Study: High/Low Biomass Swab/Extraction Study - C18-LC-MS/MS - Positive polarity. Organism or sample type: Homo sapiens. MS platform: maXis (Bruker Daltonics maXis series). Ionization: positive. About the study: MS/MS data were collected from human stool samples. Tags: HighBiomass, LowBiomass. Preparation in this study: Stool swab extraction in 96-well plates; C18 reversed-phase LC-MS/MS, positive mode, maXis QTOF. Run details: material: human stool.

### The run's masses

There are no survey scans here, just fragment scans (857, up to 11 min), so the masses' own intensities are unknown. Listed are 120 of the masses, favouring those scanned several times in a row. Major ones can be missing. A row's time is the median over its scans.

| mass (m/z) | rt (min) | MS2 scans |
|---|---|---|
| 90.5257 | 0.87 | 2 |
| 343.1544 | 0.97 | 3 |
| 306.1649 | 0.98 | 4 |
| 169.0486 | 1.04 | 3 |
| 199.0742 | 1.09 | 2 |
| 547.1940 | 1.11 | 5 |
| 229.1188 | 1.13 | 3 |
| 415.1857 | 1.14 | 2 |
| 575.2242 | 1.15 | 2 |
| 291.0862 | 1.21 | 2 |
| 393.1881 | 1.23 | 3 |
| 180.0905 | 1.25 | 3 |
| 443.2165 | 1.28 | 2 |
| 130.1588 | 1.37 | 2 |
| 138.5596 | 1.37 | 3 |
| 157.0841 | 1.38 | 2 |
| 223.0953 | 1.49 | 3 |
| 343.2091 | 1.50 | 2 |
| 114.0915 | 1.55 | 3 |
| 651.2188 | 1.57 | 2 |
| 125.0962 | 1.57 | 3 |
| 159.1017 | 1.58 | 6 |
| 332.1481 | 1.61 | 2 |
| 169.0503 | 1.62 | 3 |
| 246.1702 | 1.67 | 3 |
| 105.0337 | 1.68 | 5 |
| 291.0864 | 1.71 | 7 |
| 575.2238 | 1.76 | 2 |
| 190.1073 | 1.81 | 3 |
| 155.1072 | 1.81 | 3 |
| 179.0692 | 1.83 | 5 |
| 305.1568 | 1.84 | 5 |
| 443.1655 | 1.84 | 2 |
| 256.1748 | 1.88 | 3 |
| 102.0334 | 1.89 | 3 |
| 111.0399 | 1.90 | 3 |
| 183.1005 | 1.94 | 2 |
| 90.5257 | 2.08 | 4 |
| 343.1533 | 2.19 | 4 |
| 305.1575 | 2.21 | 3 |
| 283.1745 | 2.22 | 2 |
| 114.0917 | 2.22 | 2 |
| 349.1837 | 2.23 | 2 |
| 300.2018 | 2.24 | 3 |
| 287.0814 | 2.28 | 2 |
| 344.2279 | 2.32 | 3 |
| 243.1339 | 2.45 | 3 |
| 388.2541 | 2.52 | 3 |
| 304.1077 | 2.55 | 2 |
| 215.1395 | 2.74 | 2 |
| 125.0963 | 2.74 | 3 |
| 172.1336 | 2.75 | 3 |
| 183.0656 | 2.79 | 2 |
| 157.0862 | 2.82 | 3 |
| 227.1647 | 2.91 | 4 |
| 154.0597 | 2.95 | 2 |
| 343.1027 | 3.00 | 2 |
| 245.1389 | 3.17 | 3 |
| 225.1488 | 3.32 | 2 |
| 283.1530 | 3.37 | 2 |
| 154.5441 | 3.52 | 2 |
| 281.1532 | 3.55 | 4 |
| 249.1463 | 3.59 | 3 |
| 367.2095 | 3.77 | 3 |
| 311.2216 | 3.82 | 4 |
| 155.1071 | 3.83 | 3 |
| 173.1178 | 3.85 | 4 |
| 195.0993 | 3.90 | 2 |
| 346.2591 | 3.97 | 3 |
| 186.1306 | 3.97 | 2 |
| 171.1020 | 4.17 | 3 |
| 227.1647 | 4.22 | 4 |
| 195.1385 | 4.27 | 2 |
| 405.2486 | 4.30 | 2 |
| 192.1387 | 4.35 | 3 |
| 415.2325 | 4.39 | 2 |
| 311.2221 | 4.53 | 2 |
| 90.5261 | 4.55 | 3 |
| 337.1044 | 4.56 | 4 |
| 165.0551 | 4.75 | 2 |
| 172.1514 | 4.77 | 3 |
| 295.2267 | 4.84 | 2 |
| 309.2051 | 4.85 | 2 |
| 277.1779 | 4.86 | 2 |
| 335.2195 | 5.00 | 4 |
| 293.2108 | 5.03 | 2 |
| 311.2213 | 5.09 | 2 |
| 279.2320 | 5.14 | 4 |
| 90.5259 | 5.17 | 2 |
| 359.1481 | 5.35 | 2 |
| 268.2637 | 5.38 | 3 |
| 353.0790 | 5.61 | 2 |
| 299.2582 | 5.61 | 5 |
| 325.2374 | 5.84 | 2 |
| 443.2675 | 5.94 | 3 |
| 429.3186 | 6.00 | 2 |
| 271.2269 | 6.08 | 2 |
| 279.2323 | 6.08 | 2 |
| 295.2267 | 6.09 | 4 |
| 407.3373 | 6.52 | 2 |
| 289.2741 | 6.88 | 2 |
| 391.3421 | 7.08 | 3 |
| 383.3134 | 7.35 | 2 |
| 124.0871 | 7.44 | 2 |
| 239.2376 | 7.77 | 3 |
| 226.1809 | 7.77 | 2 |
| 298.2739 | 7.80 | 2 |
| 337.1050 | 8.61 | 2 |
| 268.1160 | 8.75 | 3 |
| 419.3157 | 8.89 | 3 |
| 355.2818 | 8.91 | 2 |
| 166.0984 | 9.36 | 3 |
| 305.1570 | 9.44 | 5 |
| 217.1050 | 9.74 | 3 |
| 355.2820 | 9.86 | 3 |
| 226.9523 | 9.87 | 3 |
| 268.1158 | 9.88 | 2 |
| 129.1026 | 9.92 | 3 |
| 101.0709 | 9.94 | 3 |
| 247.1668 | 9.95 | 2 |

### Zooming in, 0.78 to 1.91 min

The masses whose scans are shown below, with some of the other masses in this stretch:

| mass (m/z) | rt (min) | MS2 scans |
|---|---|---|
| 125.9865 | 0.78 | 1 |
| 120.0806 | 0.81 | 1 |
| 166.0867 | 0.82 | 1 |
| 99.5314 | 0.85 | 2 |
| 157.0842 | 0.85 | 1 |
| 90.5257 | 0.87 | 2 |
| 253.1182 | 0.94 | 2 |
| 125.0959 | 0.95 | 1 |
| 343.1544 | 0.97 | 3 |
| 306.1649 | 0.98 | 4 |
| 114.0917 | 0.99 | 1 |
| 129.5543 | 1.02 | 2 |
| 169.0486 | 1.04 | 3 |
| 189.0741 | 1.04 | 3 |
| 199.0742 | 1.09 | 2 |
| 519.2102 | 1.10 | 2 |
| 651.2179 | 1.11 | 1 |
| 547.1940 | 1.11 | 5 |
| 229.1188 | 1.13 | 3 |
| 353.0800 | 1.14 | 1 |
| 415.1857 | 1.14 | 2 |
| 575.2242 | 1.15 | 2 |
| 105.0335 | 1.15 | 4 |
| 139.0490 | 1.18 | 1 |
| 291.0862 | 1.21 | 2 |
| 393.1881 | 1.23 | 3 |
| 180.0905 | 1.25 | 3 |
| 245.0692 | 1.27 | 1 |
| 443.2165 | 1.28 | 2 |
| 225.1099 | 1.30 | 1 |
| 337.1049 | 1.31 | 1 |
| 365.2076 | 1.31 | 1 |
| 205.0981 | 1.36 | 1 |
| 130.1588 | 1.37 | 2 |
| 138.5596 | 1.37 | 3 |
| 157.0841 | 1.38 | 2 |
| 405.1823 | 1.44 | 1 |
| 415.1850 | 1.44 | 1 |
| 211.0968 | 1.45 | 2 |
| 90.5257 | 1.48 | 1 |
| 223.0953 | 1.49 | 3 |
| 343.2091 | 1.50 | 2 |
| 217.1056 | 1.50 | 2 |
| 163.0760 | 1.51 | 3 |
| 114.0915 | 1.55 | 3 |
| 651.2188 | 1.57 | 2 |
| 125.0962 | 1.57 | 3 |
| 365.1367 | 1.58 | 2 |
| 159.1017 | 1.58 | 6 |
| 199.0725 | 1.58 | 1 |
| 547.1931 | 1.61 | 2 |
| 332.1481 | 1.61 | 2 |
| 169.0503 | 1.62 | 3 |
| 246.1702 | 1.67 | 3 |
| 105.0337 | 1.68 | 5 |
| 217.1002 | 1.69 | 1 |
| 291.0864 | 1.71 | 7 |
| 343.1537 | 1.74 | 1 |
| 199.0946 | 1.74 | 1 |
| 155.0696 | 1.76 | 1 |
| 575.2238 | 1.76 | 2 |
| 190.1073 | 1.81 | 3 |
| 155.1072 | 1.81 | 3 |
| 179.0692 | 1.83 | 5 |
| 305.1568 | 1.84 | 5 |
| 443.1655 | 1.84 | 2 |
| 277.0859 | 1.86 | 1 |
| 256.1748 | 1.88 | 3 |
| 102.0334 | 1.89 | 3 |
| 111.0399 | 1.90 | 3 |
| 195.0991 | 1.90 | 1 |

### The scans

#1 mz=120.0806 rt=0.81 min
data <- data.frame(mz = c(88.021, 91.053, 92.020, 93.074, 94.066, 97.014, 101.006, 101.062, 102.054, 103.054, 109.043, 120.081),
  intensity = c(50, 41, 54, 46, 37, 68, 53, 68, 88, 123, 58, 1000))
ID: The ion is C8H10N+.

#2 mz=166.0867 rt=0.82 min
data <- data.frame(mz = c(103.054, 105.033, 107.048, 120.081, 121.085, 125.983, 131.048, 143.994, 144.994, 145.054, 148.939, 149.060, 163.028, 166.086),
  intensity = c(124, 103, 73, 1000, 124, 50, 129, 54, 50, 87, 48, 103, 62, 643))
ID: Likely formula C9H11NO2 ([M+H]+, ion C9H12NO2+). Confidence 0.90.
Fragment ions:
  166.086 = C9H12NO2+ (precursor)
  149.060 = C9H9O2+ loss of NH3
  131.048 = C9H7O+ loss of H2O + NH3
  120.081 = C8H10N+ loss of CH2O2
  107.048 = C7H7O+ loss of C2H5NO
  105.033 = C7H5O+ loss of C2H7NO
  103.054 = C8H7+ loss of CH5NO2
Ranked candidates for C9H11NO2 [M+H]+:
  Phenylalanine, NC(Cc1ccccc1)C(=O)O (0.10)
  none of these (0.90)

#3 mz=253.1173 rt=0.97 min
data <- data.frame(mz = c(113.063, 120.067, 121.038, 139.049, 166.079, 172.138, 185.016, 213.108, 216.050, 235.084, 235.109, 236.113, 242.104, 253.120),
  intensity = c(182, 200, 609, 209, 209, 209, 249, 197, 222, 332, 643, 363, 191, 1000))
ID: Tentative composition C12H17N2O4+. This scan alone may not settle the call.

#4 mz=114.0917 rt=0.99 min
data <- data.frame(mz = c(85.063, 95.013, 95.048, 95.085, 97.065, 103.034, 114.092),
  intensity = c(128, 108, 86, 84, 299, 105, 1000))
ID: The ion is C6H12NO+. Confidence 0.94.
Fragment ions:
  114.092 = C6H12NO+ (precursor)
  97.065 = C6H9O+ loss of NH3
  85.063 = C5H9O+ loss of CH3N

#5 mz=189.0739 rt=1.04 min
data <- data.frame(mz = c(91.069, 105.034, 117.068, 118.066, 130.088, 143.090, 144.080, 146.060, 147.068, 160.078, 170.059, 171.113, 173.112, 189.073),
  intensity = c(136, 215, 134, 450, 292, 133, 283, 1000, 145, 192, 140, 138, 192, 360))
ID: No formula scored well. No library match.

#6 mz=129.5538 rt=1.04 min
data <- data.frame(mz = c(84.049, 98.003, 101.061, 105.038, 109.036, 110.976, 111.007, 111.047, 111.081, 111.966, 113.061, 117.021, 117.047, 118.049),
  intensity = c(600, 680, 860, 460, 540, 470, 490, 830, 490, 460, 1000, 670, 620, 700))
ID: No formula scored well. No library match.

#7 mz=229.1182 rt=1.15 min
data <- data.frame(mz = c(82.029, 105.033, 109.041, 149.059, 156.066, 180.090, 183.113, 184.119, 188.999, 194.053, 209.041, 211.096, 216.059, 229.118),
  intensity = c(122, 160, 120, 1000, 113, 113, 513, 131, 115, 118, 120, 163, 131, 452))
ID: Losses from the precursor: CH2O2 to 183.113. By mass alone: 82.029 C4H4NO+. No formula scored well. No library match.

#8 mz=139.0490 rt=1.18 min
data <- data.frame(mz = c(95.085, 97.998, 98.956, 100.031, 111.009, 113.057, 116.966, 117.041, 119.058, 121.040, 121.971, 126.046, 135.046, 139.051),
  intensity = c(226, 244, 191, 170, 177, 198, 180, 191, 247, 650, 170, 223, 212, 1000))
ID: Tentative composition C6H7N2O2+. This scan alone may not settle the call. Much of the strong signal is not assigned to this ion.

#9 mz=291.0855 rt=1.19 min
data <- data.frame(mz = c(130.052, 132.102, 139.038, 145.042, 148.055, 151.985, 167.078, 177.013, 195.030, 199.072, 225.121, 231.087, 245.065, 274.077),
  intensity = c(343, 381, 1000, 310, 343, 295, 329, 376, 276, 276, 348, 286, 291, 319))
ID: Tentative composition C15H15O6+. This scan alone may not settle the call. Much of the strong signal is not assigned to this ion.

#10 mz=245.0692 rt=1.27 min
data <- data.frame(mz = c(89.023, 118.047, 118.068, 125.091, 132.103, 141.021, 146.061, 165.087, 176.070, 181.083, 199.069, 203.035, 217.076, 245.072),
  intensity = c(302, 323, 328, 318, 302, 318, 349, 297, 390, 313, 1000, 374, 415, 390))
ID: By mass alone: 89.023 C3H5O3+. No formula scored well. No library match.

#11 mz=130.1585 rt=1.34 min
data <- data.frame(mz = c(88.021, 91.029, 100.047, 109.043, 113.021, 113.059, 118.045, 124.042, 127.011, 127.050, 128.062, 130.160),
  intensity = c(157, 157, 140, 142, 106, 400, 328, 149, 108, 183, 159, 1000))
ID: Tentative composition C8H20N+. This scan alone may not settle the call. Much of the strong signal is not assigned to this ion.

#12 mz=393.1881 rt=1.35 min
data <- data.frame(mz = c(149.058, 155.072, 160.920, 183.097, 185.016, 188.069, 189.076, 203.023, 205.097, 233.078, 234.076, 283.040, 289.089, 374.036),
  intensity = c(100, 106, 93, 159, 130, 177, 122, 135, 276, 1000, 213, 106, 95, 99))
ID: No formula scored well. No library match.

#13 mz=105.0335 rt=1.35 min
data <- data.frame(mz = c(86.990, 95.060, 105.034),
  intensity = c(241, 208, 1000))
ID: Tentative composition C7H5O+. May be an in-source fragment.

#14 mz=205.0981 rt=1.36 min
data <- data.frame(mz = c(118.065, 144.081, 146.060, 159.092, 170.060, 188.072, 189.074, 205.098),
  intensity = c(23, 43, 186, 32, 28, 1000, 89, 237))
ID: [M+H]+ of Tryptophan (C11H12N2O2); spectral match. NC(Cc1c[nH]c2ccccc12)C(=O)O Alternative with the same formula: O=C(O)CNCc1c[nH]c2ccccc12.
Fragment ions:
  205.098 = C11H13N2O2+ (precursor)
  188.072 = C11H10NO2+ loss of NH3
  170.060 = C11H8NO+ loss of H2O + NH3
  159.092 = C10H11N2+ loss of CH2O2
  146.060 = C9H8NO+ loss of C2H5NO
  144.081 = C10H10N+ loss of CH3NO2
  118.065 = C8H8N+ loss of C3H5NO2

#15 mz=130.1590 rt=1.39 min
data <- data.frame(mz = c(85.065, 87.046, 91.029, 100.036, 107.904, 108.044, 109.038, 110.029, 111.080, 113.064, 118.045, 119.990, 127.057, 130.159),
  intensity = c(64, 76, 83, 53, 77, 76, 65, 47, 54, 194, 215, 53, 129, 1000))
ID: Tentative composition C8H20N+.

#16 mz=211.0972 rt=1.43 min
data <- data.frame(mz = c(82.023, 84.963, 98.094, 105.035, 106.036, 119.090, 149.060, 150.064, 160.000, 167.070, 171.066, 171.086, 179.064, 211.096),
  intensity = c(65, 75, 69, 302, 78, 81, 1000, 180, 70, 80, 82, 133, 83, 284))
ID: Likely formula C11H14O4 ([M+H]+, ion C11H15O4+). Confidence 0.83.
Fragment ions:
  211.096 = C11H15O4+ (precursor)
  171.066 = C8H11O4+ loss of C3H4
  167.070 = C9H11O3+ loss of C2H4O
  149.060 = C9H9O2+ loss of C2H6O2
  105.035 = C7H5O+
Ranked candidates for C11H14O4 [M+H]+:
  2-(2-Hydroxyethoxy)ethyl benzoate, O=C(OCCOCCO)c1ccccc1 (0.29)
  none of these (0.71)

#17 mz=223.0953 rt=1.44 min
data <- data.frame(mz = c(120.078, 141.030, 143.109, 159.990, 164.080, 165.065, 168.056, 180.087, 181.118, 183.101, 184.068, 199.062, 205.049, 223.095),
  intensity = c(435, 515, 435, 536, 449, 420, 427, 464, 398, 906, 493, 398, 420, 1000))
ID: No formula scored well. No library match.

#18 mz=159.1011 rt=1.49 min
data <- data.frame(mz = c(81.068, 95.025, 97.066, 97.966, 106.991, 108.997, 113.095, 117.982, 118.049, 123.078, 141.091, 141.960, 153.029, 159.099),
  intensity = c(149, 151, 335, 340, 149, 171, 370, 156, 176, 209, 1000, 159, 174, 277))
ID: Tentative composition C8H15O3+. Much of the strong signal is not assigned to this ion.

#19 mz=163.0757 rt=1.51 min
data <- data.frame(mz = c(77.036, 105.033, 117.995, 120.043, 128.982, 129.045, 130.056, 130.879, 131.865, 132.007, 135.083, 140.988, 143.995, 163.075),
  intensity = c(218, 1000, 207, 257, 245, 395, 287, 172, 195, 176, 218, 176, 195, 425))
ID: Tentative composition C10H11O2+. Much of the strong signal is not assigned to this ion.

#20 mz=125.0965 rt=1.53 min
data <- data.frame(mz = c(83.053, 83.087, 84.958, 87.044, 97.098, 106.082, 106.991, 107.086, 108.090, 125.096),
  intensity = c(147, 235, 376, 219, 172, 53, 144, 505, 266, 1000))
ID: Tentative composition C8H13O+.

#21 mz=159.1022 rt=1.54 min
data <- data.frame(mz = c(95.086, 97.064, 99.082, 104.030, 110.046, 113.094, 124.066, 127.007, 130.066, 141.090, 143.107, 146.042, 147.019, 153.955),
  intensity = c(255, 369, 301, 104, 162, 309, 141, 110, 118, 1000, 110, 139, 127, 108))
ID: Likely formula C8H14O3 ([M+H]+, ion C8H15O3+). Confidence 0.73.
Fragment ions:
  141.090 = C8H13O2+ loss of H2O
  99.082 = C6H11O+ loss of C2H4O2
  97.064 = C6H9O+ loss of C2H6O2
  95.086 = C7H11+ loss of CH2O2 + H2O

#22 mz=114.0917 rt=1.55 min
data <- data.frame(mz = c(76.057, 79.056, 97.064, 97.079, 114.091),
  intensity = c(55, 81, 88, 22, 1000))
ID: The ion is C6H12NO+.

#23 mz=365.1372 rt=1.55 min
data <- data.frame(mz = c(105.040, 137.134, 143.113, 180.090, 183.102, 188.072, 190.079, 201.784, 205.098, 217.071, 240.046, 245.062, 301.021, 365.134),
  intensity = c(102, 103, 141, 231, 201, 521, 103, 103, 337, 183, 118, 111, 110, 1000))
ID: Tentative composition C20H22NaO5+. This ion alone may not settle the call.

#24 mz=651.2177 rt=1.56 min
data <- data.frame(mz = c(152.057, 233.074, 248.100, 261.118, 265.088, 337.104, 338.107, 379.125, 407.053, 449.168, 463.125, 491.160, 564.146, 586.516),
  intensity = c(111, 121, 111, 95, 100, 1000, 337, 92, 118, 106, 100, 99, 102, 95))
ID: Tentatively Diethylene glycol dibenzoate, O=C(OCCOCCOC(=O)c1ccccc1)c1ccccc1 (C18H18O5, [2M+Na]+). This ion alone may not settle the call. Confidence 0.54.

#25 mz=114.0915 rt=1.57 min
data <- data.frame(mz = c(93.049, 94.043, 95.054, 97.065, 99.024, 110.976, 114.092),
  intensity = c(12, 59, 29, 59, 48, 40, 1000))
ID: The ion is C6H12NO+.

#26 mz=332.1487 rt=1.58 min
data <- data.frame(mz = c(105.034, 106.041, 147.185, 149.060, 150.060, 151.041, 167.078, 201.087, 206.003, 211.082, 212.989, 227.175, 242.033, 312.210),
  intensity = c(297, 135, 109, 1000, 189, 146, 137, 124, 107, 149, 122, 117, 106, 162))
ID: Appears at about the same time as scan 24, and the two masses fit one molecule, C18H18O5, as [2M+Na]+ there and [M+NH4]+ here. The ion is then C18H22NO5+.
Fragment ions:
  149.060 = C9H9O2+
  105.034 = C7H5O+
Ranked candidates for C18H18O5 [M+NH4]+:
  Diethylene glycol dibenzoate, O=C(OCCOCCOC(=O)c1ccccc1)c1ccccc1 (0.14)
  none of these (0.86)

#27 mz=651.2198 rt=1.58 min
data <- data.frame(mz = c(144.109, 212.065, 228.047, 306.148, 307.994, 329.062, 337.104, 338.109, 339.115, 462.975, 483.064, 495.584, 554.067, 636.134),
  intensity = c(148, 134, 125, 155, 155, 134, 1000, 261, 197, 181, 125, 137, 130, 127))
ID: Tentatively Diethylene glycol dibenzoate, O=C(OCCOCCOC(=O)c1ccccc1)c1ccccc1 (C18H18O5, [2M+Na]+). This ion alone may not settle the call. Confidence 0.62.

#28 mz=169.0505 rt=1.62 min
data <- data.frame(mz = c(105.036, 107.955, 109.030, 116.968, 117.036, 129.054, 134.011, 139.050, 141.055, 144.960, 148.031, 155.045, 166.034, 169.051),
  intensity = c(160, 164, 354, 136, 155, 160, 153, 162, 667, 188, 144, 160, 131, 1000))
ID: Tentative composition C8H9O4+. Much of the strong signal is not assigned to this ion.

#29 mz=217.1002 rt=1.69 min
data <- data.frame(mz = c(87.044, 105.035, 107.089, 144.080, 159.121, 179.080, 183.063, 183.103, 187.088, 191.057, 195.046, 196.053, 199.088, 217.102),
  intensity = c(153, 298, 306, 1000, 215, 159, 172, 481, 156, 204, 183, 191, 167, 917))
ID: Losses from the precursor: CH2O to 187.088. By mass alone: 87.044 C4H7O2+. No formula scored well. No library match.

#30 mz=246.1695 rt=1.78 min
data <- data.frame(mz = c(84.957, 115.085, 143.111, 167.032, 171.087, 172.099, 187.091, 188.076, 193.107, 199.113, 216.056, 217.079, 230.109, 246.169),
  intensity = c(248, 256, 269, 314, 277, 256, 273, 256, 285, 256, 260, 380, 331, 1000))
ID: Tentative composition C12H24NO4+. This scan alone may not settle the call. Much of the strong signal is not assigned to this ion.

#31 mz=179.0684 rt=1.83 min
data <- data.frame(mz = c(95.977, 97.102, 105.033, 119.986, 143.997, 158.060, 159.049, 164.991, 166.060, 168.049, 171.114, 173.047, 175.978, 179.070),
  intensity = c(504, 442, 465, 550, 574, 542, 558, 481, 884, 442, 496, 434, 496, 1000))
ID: No formula scored well. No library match.

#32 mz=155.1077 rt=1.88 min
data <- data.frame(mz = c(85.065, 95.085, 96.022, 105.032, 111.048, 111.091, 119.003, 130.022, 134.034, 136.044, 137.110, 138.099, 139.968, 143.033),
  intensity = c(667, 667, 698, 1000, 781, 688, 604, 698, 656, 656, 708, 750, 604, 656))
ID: Tentative composition C9H15O2+. Much of the strong signal is not assigned to this ion.

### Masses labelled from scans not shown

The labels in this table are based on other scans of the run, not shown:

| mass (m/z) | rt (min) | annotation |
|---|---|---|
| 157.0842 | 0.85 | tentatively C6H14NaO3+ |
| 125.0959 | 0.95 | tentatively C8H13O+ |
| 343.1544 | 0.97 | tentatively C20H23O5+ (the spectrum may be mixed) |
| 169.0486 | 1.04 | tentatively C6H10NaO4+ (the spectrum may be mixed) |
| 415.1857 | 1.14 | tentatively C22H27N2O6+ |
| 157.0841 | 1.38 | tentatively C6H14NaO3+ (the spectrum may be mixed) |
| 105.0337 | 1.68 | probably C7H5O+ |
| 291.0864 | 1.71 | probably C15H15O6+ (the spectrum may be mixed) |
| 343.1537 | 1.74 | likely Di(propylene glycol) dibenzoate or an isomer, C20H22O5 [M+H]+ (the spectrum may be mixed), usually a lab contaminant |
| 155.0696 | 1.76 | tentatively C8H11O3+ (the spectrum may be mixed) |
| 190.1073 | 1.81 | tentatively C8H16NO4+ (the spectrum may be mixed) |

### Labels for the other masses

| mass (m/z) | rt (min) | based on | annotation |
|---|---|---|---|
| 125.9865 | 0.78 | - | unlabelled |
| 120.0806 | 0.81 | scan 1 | probably C8H10N+ |
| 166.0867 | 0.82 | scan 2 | probably C9H11NO2 [M+H]+ |
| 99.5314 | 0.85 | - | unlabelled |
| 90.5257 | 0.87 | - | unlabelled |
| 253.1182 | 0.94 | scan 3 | tentatively C12H17N2O4+ |
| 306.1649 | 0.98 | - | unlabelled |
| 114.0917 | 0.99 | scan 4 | C6H12NO+ |
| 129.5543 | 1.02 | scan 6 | unlabelled |
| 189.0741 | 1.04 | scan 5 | unlabelled |
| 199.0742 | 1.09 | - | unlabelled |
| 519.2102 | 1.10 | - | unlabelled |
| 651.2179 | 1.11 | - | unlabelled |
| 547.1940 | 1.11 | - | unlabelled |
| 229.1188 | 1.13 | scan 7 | unlabelled |
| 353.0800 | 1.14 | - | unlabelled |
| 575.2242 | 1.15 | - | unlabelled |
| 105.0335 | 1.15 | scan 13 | tentatively C7H5O+ |
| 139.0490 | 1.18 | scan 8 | tentatively C6H7N2O2+ (the spectrum may be mixed) |
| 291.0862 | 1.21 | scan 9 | tentatively C15H15O6+ (the spectrum may be mixed) |
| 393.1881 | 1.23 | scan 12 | unlabelled |
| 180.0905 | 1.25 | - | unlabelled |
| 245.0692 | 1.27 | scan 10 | unlabelled |
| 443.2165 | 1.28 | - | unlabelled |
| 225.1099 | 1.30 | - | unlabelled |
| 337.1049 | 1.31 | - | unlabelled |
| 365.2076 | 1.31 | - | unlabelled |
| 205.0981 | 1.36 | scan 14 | putatively Tryptophan or an isomer, C11H12N2O2 [M+H]+ |
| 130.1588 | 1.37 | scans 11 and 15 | tentatively C8H20N+ (the spectrum may be mixed) |
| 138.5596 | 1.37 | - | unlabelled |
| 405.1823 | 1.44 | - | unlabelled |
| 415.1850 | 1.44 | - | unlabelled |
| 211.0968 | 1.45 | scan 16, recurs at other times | probably C11H14O4 [M+H]+ (perhaps background, or a peak's tail) |
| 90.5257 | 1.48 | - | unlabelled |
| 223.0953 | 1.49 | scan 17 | unlabelled |
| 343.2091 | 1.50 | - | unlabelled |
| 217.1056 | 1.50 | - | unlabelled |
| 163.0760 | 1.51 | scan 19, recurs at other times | tentatively C10H11O2+ (the spectrum may be mixed) (perhaps background, or a peak's tail) |
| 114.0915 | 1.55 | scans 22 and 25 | probably C6H12NO+ |
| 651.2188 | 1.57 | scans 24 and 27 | tentatively Diethylene glycol dibenzoate, C18H18O5 [2M+Na]+, usually a lab contaminant |
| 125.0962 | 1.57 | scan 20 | tentatively C8H13O+ |
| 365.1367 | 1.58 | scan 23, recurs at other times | tentatively C20H22NaO5+ (perhaps background, or a peak's tail) |
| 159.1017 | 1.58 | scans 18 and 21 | probably C8H14O3 [M+H]+ |
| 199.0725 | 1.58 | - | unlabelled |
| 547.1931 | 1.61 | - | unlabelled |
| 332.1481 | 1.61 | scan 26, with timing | probably [M+NH4]+ of the molecule that gives 651.2188 (tentatively Diethylene glycol dibenzoate), usually a lab contaminant |
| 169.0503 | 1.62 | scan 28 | tentatively C8H9O4+ (the spectrum may be mixed) |
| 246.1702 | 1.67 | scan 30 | tentatively C12H24NO4+ (the spectrum may be mixed) |
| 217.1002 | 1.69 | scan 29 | unlabelled |
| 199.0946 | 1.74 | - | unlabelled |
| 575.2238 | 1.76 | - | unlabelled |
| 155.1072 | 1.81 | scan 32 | tentatively C9H15O2+ (the spectrum may be mixed) |
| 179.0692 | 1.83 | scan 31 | unlabelled |
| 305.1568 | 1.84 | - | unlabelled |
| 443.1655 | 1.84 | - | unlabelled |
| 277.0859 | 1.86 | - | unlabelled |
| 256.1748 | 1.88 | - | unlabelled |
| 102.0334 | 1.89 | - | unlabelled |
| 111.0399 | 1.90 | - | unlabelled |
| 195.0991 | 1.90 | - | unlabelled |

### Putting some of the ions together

- At 1.57 min, 2 masses probably come from one molecule, tentatively Diethylene glycol dibenzoate (C18H18O5), usually a lab contaminant: 651.2188 [2M+Na]+ and 332.1481 [M+NH4]+.